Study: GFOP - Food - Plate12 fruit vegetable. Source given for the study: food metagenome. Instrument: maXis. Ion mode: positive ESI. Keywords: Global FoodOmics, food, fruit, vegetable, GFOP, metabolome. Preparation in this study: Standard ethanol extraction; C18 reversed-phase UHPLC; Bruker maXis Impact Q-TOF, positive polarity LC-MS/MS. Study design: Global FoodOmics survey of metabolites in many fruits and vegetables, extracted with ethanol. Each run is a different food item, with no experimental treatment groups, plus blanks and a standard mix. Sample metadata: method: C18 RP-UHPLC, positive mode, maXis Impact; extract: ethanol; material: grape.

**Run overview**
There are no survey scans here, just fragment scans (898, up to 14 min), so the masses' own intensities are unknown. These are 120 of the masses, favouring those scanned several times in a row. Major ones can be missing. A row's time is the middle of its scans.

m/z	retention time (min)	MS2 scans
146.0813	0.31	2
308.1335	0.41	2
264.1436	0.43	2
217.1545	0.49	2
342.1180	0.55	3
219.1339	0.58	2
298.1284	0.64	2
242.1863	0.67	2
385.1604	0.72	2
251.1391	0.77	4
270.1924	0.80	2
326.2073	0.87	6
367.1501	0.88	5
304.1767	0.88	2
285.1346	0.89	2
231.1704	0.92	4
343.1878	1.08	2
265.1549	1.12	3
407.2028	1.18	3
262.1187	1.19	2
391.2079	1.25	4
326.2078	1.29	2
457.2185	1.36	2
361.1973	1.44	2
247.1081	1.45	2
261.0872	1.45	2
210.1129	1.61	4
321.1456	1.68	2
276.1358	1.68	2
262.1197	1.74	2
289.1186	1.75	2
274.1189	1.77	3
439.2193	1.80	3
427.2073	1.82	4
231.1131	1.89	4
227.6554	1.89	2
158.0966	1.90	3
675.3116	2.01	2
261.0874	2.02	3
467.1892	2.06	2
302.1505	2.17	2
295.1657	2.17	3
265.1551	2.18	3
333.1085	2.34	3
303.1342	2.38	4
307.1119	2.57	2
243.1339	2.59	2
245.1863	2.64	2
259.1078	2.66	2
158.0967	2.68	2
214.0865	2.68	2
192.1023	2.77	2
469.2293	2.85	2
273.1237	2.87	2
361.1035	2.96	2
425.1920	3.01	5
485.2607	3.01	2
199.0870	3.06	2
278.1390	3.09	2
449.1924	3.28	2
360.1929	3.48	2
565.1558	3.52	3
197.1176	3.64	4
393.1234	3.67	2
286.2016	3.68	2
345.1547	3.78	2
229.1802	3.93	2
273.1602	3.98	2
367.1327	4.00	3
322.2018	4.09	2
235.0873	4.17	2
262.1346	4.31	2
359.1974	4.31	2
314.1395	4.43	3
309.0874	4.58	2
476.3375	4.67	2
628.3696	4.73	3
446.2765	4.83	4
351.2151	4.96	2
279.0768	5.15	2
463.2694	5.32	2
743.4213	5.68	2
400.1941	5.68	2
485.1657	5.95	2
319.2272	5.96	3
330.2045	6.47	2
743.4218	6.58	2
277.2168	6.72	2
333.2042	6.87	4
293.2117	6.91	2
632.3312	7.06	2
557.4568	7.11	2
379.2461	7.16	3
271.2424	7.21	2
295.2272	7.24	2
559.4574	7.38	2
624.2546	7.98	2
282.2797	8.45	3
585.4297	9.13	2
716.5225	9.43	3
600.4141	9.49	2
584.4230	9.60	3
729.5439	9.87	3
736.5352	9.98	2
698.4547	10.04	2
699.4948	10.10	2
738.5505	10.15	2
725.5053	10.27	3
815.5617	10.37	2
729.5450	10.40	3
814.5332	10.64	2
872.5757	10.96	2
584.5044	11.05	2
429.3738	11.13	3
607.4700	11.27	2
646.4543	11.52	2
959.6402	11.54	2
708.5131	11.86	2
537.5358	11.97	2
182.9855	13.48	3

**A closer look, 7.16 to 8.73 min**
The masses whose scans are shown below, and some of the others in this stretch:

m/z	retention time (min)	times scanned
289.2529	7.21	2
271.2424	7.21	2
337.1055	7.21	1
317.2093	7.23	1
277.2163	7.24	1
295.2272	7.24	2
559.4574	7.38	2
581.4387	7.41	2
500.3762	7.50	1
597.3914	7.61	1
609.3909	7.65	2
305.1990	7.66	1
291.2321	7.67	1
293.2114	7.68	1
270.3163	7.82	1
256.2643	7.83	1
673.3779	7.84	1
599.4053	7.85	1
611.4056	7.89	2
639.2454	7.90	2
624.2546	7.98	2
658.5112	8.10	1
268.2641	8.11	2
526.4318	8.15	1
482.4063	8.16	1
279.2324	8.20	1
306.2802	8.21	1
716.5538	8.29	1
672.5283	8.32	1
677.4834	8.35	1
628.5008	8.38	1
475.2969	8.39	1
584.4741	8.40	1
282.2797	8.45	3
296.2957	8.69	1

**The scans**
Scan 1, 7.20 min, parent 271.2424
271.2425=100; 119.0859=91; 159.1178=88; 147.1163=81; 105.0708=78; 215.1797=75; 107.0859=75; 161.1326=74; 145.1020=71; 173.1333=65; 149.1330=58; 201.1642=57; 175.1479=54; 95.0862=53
Composition C20H31+; not identified further.
Annotated peaks: 271.2425: C20H31+ (precursor) | 215.1797: C16H23+ | 201.1642: C15H21+ | 175.1479: C13H19+ | 173.1333: C13H17+ | 161.1326: C12H17+ | 159.1178: C12H15+ | 149.1330: C11H17+ | 147.1163: C11H15+ | 145.1020: C11H13+ | 119.0859: C9H11+ | 107.0859: C8H11+ | 105.0708: C8H9+ | 95.0862: C7H11+

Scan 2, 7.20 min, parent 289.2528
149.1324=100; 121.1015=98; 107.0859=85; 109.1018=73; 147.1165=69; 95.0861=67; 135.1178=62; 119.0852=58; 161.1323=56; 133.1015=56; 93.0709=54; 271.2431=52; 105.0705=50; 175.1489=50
Composition C20H33O+; not identified further.
Annotated peaks: 271.2431: C20H31+ | 175.1489: C13H19+ | 161.1323: C12H17+ | 149.1324: C11H17+ | 147.1165: C11H15+ | 135.1178: C10H15+ | 133.1015: C10H13+ | 121.1015: C9H13+ | 119.0852: C9H11+ | 109.1018: C8H13+ | 107.0859: C8H11+ | 105.0705: C8H9+ | 95.0861: C7H11+ | 93.0709: C7H9+

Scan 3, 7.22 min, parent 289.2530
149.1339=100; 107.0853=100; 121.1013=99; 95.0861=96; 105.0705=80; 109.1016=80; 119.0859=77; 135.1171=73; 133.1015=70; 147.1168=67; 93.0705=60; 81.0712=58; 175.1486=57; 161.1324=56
Composition C20H33O+; not identified further.
Annotated peaks: 175.1486: C13H19+ | 161.1324: C12H17+ | 147.1168: C11H15+ | 135.1171: C10H15+ | 133.1015: C10H13+ | 121.1013: C9H13+ | 119.0859: C9H11+ | 109.1016: C8H13+ | 107.0853: C8H11+ | 105.0705: C8H9+ | 95.0861: C7H11+ | 93.0705: C7H9+

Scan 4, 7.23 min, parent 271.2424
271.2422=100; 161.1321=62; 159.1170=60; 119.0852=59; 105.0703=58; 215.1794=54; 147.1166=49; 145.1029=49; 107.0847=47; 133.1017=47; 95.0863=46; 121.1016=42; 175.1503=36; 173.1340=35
Composition C20H31+; not identified further.
Annotated peaks: 271.2422: C20H31+ (precursor) | 215.1794: C16H23+ | 161.1321: C12H17+ | 159.1170: C12H15+ | 147.1166: C11H15+ | 133.1017: C10H13+ | 121.1016: C9H13+ | 119.0852: C9H11+ | 105.0703: C8H9+ | 95.0863: C7H11+

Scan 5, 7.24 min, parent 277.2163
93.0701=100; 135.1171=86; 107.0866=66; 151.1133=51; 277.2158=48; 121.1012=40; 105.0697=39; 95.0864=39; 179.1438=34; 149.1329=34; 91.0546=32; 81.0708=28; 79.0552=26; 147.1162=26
Composition C18H29O2+; not identified further.
Annotated peaks: 277.2158: C18H29O2+ (precursor) | 179.1438: C12H19O+ | 149.1329: C11H17+ | 147.1162: C11H15+ | 135.1171: C10H15+ | 121.1012: C9H13+ | 107.0866: C8H11+ | 105.0697: C8H9+ | 95.0864: C7H11+ | 93.0701: C7H9+ | 91.0546: C7H7+ | 81.0708: C6H9+ | 79.0552: C6H7+

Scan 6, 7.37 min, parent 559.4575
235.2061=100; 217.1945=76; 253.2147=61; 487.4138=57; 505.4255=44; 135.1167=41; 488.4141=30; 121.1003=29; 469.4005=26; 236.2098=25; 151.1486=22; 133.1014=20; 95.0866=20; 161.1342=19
Ion C32H63O7+, likely [M+H]+ of C32H62O7; structure open.
Candidates for C32H62O7 [M+H]+, with the chance of each: O=C(O)CCCCCCCCC(O)CCCCCCOC(=O)CCCCCCCCC(O)CCCCCCO (0.17) | O=C(O)CCCCCCCCC(CCCCCCO)OC(=O)CCCCCCCCC(O)CCCCCCO (0.06) | not listed (0.77)
Annotated peaks: 505.4255: C32H57O4+ | 487.4138: C32H55O3+ | 235.2061: C16H27O+ | 217.1945: C16H25+ | 151.1486: C11H19+ | 135.1167: C10H15+ | 133.1014: C10H13+ | 95.0866: C7H11+

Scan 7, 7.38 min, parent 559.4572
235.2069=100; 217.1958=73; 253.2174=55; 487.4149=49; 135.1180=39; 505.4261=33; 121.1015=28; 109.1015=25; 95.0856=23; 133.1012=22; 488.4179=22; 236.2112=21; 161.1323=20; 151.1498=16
Ion C32H63O7+, likely [M+H]+ of C32H62O7; structure open.
Candidates for C32H62O7 [M+H]+, with the chance of each: O=C(O)CCCCCCCCC(O)CCCCCCOC(=O)CCCCCCCCC(O)CCCCCCO (0.17) | O=C(O)CCCCCCCCC(CCCCCCO)OC(=O)CCCCCCCCC(O)CCCCCCO (0.06) | not listed (0.77)
Annotated peaks: 505.4261: C32H57O4+ | 487.4149: C32H55O3+ | 253.2174: C16H29O2+ | 235.2069: C16H27O+ | 217.1958: C16H25+ | 161.1323: C12H17+ | 135.1180: C10H15+ | 133.1012: C10H13+ | 121.1015: C9H13+ | 109.1015: C8H13+ | 95.0856: C7H11+

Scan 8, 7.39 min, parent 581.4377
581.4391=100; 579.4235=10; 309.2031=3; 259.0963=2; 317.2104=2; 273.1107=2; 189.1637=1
Elutes with scan 6, and together they fit one molecule, C32H62O7, as [M+H]+ there and [M+Na]+ here. The ion is then C32H62NaO7+.

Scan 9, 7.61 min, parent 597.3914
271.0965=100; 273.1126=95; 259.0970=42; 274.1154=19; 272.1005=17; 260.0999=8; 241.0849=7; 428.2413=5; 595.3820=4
Ion C35H53N2O6+, likely [M+H]+ of C35H52N2O6; structure open.
Candidates for C35H52N2O6 [M+H]+, with the chance of each: COc1cc(CNC(=O)CCCCC=CC(C)C)cc(-c2cc(CNC(=O)CCCCCC(C)C)cc(OC)c2O)c1O (in silico) (0.23) | not listed (0.77)
Annotated peaks: 273.1126: C16H17O4+ | 271.0965: C16H15O4+ | 259.0970: C15H15O4+

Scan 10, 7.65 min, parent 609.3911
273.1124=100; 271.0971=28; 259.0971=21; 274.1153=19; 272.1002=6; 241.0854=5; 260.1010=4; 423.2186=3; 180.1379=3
Tentatively COc1cc(CNC(=O)CCCCC=CC(C)C)cc(-c2cc(CNC(=O)CCCCC=CC(C)C)cc(OC)c2O)c1O (C36H52N2O6, [M+H]+).
Candidates for C36H52N2O6 [M+H]+, with the chance of each: COc1cc(CNC(=O)CCCCC=CC(C)C)cc(-c2cc(CNC(=O)CCCCC=CC(C)C)cc(OC)c2O)c1O (0.54) | COc1c(O)ccc(CNC(=O)CCCCC=CC(C)C)c1-c1c(CNC(=O)CCCCC=CC(C)C)ccc(O)c1OC (0.06) | COc1cc(CNC(=O)CCCCC=CC(C)C)cc(-c2c(CNC(=O)CCCCC=CC(C)C)ccc(O)c2OC)c1O (0.06) | COc1cc(CNC(=O)CCCCC=CC(C)C)ccc1Oc1cc(CNC(=O)CCCCC=CC(C)C)cc(OC)c1O (0.05) | not listed (0.29)
Annotated peaks: 273.1124: C16H17O4+ | 271.0971: C16H15O4+ | 259.0971: C15H15O4+

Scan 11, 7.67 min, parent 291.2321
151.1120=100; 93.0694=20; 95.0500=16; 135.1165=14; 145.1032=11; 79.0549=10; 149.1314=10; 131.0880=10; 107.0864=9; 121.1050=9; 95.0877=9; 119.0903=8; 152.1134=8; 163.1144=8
Fragments with one fitting formula: 151.1120 C10H15O+, 135.1165 C10H15+, 93.0694 C7H9+, 79.0549 C6H7+. Formula candidates: C19H31O2+, score 0.41. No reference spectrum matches.

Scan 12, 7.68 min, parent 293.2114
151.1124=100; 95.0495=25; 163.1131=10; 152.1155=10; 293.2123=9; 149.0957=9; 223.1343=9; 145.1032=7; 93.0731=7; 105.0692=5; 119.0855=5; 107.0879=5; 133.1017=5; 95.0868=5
Composition C18H29O3+; not identified further.
Annotated peaks: 293.2123: C18H29O3+ (precursor) | 223.1343: C13H19O3+ | 163.1131: C11H15O+ | 151.1124: C10H15O+ | 149.0957: C10H13O+ | 133.1017: C10H13+ | 119.0855: C9H11+ | 105.0692: C8H9+ | 95.0495: C6H7O+

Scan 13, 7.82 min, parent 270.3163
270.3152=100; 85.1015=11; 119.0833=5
Composition C18H40N+; not identified further. This scan alone may not settle the call.
Annotated peaks: 270.3152: C18H40N+ (precursor) | 85.1015: C6H13+

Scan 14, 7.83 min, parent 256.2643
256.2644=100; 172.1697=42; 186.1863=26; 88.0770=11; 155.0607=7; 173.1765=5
[M+H]+ of C16H33NO; a weak lead is N-hexyldecanamide, CCCCCCCCCC(=O)NCCCCCC or something close to it.
Candidates for C16H33NO [M+H]+, with the chance of each: N-hexyldecanamide, CCCCCCCCCC(=O)NCCCCCC (0.42) | amylamine-C11:0, CCCCCCCCCCC(=O)NCCCCC (0.06) | not listed (0.52)
Annotated peaks: 256.2644: C16H34NO+ (precursor) | 186.1863: C11H24NO+ | 172.1697: C10H22NO+

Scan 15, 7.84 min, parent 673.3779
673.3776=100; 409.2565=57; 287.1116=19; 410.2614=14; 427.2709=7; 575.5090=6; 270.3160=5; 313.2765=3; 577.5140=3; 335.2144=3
Ion C32H58NaO13+, likely [M+Na]+ of C32H58O13; structure open.
Annotated peaks: 673.3776: C32H58NaO13+ (precursor) | 427.2709: C23H39O7+ | 409.2565: C21H38NaO6+ | 287.1116: C11H20NaO7+

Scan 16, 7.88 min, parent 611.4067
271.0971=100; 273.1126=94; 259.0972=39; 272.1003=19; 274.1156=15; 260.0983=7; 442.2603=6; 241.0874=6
Likely 6'',7''-dihydro-5',5'''-dicapsaicin, COc1cc(CNC(=O)CCCCC=CC(C)C)cc(-c2cc(CNC(=O)CCCCCCC(C)C)cc(OC)c2O)c1O (C36H54N2O6, [M+H]+).
Candidates for C36H54N2O6 [M+H]+, with the chance of each: 6'',7''-dihydro-5',5'''-dicapsaicin, COc1cc(CNC(=O)CCCCC=CC(C)C)cc(-c2cc(CNC(=O)CCCCCCC(C)C)cc(OC)c2O)c1O (0.72) | not listed (0.28)
Annotated peaks: 442.2603: C26H36NO5+ | 273.1126: C16H17O4+ | 271.0971: C16H15O4+ | 259.0972: C15H15O4+ | 241.0874: C15H13O3+

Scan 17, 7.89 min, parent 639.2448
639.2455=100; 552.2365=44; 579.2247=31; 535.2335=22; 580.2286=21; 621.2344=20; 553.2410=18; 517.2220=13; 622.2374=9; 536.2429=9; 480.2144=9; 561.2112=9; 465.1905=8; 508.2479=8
Ion C35H35N4O8+, likely [M+H]+ of C35H34N4O8; structure open.

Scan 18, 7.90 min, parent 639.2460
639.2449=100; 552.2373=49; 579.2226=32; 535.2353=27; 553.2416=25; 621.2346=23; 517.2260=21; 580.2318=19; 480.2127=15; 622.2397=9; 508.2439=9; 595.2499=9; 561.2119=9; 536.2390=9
Ion C35H35N4O8+, likely [M+H]+ of C35H34N4O8; structure open. Likely class: Tetrapyrroles and derivatives.
Annotated peaks: 639.2449: C35H35N4O8+ (precursor) | 621.2346: C35H33N4O7+ | 580.2318: C33H32N4O6+• | 561.2119: C30H31N3O8+• | 480.2127: C26H30N3O6+

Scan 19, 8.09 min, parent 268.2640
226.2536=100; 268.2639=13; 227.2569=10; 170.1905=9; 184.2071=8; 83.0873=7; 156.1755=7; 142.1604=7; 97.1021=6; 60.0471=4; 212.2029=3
Composition C17H34NO+; not identified further.
Candidates for C17H33NO [M+H]+, with the chance of each: CCCCC=CCCCCCCCCCNC(C)=O (in silico) (0.10) | not listed (0.90)
Annotated peaks: 268.2639: C17H34NO+ (precursor) | 226.2536: C15H32N+ | 184.2071: C12H26N+ | 170.1905: C11H24N+ | 156.1755: C10H22N+ | 97.1021: C7H13+

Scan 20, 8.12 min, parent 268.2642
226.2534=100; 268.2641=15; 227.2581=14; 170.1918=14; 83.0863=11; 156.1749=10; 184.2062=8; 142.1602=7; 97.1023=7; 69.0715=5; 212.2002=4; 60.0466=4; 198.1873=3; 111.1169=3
Composition C17H34NO+; not identified further.
Candidates for C17H33NO [M+H]+, with the chance of each: CCCCC=CCCCCCCCCCNC(C)=O (in silico) (0.10) | not listed (0.90)
Annotated peaks: 268.2641: C17H34NO+ (precursor) | 226.2534: C15H32N+ | 184.2062: C12H26N+ | 156.1749: C10H22N+ | 142.1602: C9H20N+ | 97.1023: C7H13+ | 83.0863: C6H11+

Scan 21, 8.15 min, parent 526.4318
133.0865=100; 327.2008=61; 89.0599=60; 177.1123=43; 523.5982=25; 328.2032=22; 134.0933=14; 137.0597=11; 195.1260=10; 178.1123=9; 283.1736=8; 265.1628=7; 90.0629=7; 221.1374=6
Ion C27H60NO8+, likely [M+NH4]+ of C27H56O8; structure open.
Candidates for C27H56O8 [M+NH4]+, with the chance of each: CCCCCCCCCCCCCOCCOCCOCCOCCOCCOCCOCCO (0.19) | CCCCCCCCCCCC(C)OCCOCCOCCOCCOCCOCCOCCO (in silico) (0.10) | not listed (0.71)
Annotated peaks: 327.2008: C14H31O8+ | 137.0597: C8H9O2+

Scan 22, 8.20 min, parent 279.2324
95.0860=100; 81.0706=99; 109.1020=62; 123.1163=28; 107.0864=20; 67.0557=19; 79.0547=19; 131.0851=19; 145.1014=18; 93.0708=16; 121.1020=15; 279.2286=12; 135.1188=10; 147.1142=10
Probably FA 18:3, C18H30O2, as [M+H]+.
Annotated peaks: 145.1014: C11H13+ | 131.0851: C10H11+ | 123.1163: C9H15+ | 121.1020: C9H13+ | 109.1020: C8H13+ | 107.0864: C8H11+ | 95.0860: C7H11+ | 93.0708: C7H9+ | 81.0706: C6H9+ | 79.0547: C6H7+

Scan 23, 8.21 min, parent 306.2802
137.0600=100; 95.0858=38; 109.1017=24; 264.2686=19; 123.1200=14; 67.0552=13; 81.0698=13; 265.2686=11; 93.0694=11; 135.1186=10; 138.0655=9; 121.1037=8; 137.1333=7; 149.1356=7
Best ion formula, uncertain: C20H36NO+. Some main peaks are unassigned, so the spectrum may be mixed.

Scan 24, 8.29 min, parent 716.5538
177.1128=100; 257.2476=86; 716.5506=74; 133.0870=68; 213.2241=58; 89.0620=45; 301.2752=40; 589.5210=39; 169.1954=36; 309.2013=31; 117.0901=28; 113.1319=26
Best ion formula, uncertain: C36H78NO12+. This spectrum alone may not be enough to confirm it.
Candidates for C36H74O12 [M+NH4]+, with the chance of each: CCCCCCCCCCCCCCOCCOCCOCCOCCOCCOCCOCCOCCOCCOCCOCCO (0.29) | not listed (0.71)
Annotated peaks: 716.5506: C36H78NO12+ (precursor) | 301.2752: C18H37O3+ | 257.2476: C16H33O2+ | 177.1128: C8H17O4+ | 169.1954: C12H25+ | 133.0870: C6H13O3+ | 113.1319: C8H17+

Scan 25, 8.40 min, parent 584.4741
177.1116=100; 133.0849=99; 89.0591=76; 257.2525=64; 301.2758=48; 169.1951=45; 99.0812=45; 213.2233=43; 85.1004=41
[M+NH4]+ of C30H62O9; a weak lead is CCCCCCCCCCCCCCOCCOCCOCCOCCOCCOCCOCCOCCO or something close to it. Likely class: Organooxygen compounds. This scan alone may not settle the call.
Annotated peaks: 177.1116: C8H17O4+ | 169.1951: C12H25+ | 99.0812: C6H11O+ | 89.0591: C4H9O2+ | 85.1004: C6H13+

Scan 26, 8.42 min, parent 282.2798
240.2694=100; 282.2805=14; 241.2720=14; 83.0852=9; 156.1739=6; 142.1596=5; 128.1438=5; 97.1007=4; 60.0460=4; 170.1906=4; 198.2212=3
Composition C18H36NO+; not identified further.
Candidates for C18H35NO [M+H]+, with the chance of each: CCCCCCC=CCCCCCCCCNC(C)=O (in silico) (0.16) | not listed (0.84)
Annotated peaks: 282.2805: C18H36NO+ (precursor) | 240.2694: C16H34N+ | 142.1596: C9H20N+ | 128.1438: C8H18N+ | 97.1007: C7H13+ | 83.0852: C6H11+

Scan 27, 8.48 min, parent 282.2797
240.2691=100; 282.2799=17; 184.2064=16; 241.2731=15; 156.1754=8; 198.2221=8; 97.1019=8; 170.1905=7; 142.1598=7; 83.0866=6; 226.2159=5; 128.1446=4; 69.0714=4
Composition C18H36NO+; not identified further.
Candidates for C18H35NO [M+H]+, with the chance of each: CCCCCCC=CCCCCCCCCNC(C)=O (in silico) (0.16) | not listed (0.84)
Annotated peaks: 282.2799: C18H36NO+ (precursor) | 240.2691: C16H34N+ | 198.2221: C13H28N+ | 184.2064: C12H26N+ | 170.1905: C11H24N+ | 156.1754: C10H22N+ | 142.1598: C9H20N+ | 97.1019: C7H13+ | 83.0866: C6H11+

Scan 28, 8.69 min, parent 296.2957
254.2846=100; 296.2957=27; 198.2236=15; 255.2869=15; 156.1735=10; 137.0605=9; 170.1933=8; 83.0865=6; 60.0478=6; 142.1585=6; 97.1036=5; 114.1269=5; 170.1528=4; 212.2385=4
Best ion formula, uncertain: C19H38NO+. This spectrum alone may not be enough to confirm it.
Annotated peaks: 296.2957: C19H38NO+ (precursor) | 254.2846: C17H36N+ | 142.1585: C9H20N+ | 83.0865: C6H11+

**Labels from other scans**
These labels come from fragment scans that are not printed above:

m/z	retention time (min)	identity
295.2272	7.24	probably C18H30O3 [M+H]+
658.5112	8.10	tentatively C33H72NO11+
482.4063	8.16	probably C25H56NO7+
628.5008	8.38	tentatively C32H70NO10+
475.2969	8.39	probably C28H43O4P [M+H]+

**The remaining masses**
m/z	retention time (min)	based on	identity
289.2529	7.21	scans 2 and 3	C20H33O+
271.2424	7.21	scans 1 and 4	C20H31+
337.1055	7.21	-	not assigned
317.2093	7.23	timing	probably [M+Na]+ of the molecule that gives 295.2272 (C18H30O3)
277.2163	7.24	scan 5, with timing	probably [M+H-H2O]+ of the molecule that gives 295.2272 (C18H30O3)
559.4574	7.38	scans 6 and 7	probably C32H62O7 [M+H]+
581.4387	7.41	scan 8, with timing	probably [M+Na]+ of the molecule that gives 559.4574 (C32H62O7)
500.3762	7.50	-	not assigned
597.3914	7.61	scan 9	probably C35H52N2O6 [M+H]+
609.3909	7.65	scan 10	tentatively COc1cc(CNC(=O)CCCCC=CC(C)C)cc(-c2cc(CNC(=O)CCCCC=CC(C)C)cc(OC)c2O)c1O, C36H52N2O6 [M+H]+
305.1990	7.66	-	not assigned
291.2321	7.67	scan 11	not assigned
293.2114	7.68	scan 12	C18H29O3+
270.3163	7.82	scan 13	probably C18H40N+
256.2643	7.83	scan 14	tentatively N-hexyldecanamide or an isomer, C16H33NO [M+H]+
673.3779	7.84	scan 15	probably C32H58O13 [M+Na]+
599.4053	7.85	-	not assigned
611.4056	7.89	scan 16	likely 6'',7''-dihydro-5',5'''-dicapsaicin, C36H54N2O6 [M+H]+
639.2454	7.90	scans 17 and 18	probably C35H34N4O8 [M+H]+
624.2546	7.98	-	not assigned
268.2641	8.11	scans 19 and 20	C17H34NO+
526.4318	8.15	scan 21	probably C27H56O8 [M+NH4]+
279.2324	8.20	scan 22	likely FA 18:3, C18H30O2 [M+H]+
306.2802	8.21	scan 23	tentatively C20H36NO+ (the spectrum may be mixed)
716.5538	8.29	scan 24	tentatively C36H78NO12+
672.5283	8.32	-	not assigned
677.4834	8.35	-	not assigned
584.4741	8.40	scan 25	tentatively CCCCCCCCCCCCCCOCCOCCOCCOCCOCCOCCOCCOCCO or an isomer, C30H62O9 [M+NH4]+, usually a lab contaminant
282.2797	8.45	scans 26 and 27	C18H36NO+
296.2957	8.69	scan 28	tentatively C19H38NO+

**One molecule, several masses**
- At 7.24 min, 3 masses probably come from one molecule, C18H30O3: 295.2272 [M+H]+, 317.2093 [M+Na]+ and 277.2163 [M+H-H2O]+.
- At 7.38 min, 2 masses probably come from one molecule, C32H62O7: 559.4574 [M+H]+ and 581.4387 [M+Na]+.